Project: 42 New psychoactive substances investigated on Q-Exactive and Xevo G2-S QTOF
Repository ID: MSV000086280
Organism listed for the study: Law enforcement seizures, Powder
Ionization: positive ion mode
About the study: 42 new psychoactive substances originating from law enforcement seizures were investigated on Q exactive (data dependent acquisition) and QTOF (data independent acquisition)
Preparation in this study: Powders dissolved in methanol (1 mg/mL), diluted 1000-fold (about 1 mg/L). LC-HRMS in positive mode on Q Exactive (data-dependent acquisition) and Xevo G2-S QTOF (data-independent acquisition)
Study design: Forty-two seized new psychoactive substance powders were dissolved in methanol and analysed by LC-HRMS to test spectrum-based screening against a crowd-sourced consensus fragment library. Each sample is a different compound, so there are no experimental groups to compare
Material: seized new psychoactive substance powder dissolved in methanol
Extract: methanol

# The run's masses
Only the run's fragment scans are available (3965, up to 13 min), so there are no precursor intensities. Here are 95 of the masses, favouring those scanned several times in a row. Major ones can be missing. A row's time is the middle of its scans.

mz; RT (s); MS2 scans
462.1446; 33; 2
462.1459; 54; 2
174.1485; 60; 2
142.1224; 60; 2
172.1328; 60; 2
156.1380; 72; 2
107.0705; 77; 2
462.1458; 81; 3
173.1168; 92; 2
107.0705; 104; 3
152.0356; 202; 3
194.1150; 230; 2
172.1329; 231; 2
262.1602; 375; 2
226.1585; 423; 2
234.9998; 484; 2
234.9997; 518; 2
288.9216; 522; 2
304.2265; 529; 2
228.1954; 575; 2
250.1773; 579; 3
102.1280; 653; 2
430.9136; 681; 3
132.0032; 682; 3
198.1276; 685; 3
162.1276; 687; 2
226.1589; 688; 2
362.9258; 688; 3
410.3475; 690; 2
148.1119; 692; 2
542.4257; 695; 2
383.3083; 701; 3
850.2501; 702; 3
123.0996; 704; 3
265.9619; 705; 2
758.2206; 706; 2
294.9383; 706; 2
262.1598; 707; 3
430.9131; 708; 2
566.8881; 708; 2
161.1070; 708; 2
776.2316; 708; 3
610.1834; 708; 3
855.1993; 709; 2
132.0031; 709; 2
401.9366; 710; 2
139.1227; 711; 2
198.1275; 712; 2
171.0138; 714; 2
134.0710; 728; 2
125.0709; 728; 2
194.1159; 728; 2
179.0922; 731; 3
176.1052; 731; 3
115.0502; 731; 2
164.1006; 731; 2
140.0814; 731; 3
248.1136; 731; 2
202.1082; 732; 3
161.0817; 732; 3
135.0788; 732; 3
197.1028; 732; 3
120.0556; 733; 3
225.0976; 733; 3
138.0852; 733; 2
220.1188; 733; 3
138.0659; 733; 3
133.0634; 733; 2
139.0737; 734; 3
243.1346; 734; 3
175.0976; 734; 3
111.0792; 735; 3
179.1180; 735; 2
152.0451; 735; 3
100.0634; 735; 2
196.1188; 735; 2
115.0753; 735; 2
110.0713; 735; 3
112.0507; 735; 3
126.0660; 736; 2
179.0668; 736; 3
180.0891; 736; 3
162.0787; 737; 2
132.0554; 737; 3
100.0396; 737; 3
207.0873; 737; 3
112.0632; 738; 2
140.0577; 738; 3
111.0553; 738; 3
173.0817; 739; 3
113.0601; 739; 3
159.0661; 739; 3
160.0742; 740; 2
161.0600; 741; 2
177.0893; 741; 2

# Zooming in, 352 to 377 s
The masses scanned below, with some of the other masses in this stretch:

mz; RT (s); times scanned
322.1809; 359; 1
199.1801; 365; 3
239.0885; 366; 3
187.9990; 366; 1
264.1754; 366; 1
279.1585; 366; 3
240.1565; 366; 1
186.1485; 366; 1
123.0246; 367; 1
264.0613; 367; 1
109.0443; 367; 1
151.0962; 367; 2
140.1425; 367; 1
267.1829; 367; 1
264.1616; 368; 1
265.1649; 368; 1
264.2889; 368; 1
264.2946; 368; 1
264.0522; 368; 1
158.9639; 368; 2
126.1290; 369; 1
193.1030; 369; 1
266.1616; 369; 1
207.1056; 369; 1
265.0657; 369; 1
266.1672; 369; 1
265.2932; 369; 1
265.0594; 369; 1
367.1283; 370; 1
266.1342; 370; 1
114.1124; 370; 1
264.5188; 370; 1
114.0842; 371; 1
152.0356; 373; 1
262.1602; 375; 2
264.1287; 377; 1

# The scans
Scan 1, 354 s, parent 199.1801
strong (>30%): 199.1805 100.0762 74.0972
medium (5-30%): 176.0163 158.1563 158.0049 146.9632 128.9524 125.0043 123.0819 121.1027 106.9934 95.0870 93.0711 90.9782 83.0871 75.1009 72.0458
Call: Ion C11H23N2O+, likely [M+H]+ of C11H22N2O; structure open.
Structure candidates for C11H22N2O [M+H]+, most likely first: 36% 3-cyclohexyl-1,1-diethylurea, CCN(CC)C(=O)NC1CCCCC1; 64% something else

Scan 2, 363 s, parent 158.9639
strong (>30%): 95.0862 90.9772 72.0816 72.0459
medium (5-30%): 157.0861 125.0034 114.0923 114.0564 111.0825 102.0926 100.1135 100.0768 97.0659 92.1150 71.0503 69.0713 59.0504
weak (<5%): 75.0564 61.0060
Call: Not annotated.

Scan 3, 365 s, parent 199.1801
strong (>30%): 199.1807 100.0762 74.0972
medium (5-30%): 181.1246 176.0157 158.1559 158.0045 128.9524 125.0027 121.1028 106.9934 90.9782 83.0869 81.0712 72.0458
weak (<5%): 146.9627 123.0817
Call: Ion C11H23N2O+, likely [M+H]+ of C11H22N2O; structure open. Likely class: Organic carbonic acids and derivatives.
Structure candidates for C11H22N2O [M+H]+, most likely first: 36% 3-cyclohexyl-1,1-diethylurea, CCN(CC)C(=O)NC1CCCCC1; 64% something else

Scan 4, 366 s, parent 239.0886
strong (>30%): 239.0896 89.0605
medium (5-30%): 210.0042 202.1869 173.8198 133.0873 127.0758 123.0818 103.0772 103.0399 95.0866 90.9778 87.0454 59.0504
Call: [M+Na]+ of C10H16O5; best candidate, uncertain: Lactone G (AA-DEG), O=C1CCCCC(=O)OCCOCCO1. This ion alone may not settle the call.

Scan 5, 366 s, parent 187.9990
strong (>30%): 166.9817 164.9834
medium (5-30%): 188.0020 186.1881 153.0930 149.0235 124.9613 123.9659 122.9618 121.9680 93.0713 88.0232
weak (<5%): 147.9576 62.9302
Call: Reads as inorganic or metal-containing ion.

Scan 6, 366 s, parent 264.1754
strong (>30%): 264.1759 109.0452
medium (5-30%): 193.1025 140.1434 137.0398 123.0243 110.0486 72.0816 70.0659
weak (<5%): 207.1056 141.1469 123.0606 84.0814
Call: Ion C16H23FNO+, likely [M+H]+ of C16H22FNO; structure open.
Structure candidates for C16H22FNO [M+H]+, most likely first: 45% 1-(4-fluorophenyl)-2-pyrrolidin-1-ylhexan-1-one, CCCCC(C(=O)c1ccc(F)cc1)N1CCCC1; 55% something else

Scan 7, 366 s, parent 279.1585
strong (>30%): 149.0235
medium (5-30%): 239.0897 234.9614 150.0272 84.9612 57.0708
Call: Ion C16H23O4+, likely [M+H]+ of C16H22O4; structure open.

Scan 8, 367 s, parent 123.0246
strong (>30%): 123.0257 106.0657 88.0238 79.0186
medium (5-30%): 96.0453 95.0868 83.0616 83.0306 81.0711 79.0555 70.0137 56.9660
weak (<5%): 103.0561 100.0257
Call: No confident match or formula.

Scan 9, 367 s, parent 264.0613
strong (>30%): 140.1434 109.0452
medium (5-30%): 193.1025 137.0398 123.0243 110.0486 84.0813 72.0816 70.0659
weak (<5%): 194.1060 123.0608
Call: Fragments with one fitting formula: 84.0813 C5H10N+, 70.0659 C4H8N+.

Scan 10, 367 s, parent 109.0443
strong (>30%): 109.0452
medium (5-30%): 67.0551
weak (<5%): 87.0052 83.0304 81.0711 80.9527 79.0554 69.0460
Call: Not annotated.

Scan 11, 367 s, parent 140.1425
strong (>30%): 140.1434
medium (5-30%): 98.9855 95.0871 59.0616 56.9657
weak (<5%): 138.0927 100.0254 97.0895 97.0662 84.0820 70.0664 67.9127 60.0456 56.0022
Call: Unassigned.

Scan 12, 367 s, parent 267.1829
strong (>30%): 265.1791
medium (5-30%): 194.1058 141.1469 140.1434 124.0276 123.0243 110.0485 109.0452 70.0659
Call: Fragments with one fitting formula: 140.1434 C9H18N+, 70.0659 C4H8N+.

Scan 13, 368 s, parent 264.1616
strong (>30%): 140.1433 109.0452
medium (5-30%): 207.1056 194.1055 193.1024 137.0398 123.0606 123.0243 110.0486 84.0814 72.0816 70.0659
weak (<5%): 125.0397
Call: Fragments with one fitting formula: 140.1433 C9H18N+, 84.0814 C5H10N+, 72.0816 C4H10N+, 70.0659 C4H8N+.

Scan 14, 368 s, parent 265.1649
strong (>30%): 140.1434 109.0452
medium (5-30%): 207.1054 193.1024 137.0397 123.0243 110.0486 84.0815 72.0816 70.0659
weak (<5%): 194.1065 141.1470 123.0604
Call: Fragments with one fitting formula: 140.1434 C9H18N+, 84.0815 C5H10N+, 72.0816 C4H10N+, 70.0659 C4H8N+.

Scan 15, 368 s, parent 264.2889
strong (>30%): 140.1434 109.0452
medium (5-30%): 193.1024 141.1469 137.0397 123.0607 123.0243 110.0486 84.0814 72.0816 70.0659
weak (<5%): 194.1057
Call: No confident match or formula.

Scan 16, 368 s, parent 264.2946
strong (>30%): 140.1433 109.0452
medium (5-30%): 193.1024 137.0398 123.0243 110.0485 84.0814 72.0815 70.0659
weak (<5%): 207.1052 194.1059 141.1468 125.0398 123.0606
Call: Not annotated.

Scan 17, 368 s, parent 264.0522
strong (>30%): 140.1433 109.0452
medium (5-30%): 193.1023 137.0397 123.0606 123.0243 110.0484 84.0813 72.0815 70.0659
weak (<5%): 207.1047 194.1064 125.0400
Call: Fragments with one fitting formula: 84.0813 C5H10N+, 72.0815 C4H10N+, 70.0659 C4H8N+.

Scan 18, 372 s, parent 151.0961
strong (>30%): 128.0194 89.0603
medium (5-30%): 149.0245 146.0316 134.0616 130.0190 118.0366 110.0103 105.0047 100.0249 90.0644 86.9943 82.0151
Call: Likely Triethylene glycol, OCCOCCOCCO (C6H14O4, [M+H]+).

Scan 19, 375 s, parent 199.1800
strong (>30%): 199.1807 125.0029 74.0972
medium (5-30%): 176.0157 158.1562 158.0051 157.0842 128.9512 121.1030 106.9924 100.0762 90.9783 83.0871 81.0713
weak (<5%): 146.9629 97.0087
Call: Ion C11H23N2O+, likely [M+H]+ of C11H22N2O; structure open.
Structure candidates for C11H22N2O [M+H]+, most likely first: 36% 3-cyclohexyl-1,1-diethylurea, CCN(CC)C(=O)NC1CCCCC1; 64% something else

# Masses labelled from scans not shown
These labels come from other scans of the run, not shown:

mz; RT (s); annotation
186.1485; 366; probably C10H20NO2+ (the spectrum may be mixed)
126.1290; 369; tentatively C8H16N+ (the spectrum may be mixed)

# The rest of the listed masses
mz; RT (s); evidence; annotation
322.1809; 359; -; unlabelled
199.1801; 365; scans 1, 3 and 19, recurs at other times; probably C11H22N2O [M+H]+ (perhaps background, or a peak's tail)
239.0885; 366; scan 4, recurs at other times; tentatively Lactone G (AA-DEG), C10H16O5 [M+Na]+, usually a lab contaminant (perhaps background, or a peak's tail)
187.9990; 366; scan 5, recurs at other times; probably an inorganic or metal-containing ion (perhaps background, or a peak's tail)
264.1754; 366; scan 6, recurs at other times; probably C16H22FNO [M+H]+ (perhaps background, or a peak's tail)
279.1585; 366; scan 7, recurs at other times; probably C16H22O4 [M+H]+ (perhaps background, or a peak's tail)
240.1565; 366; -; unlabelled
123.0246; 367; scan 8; unlabelled
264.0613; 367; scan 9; unlabelled
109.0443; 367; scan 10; unlabelled
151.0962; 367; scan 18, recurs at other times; likely Triethylene glycol, C6H14O4 [M+H]+, usually a lab contaminant (perhaps background, or a peak's tail)
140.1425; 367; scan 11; unlabelled
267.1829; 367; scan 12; unlabelled
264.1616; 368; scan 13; unlabelled
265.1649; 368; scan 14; unlabelled
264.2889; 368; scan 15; unlabelled
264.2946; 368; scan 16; unlabelled
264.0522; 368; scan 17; unlabelled
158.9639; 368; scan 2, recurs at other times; unlabelled (perhaps background, or a peak's tail)
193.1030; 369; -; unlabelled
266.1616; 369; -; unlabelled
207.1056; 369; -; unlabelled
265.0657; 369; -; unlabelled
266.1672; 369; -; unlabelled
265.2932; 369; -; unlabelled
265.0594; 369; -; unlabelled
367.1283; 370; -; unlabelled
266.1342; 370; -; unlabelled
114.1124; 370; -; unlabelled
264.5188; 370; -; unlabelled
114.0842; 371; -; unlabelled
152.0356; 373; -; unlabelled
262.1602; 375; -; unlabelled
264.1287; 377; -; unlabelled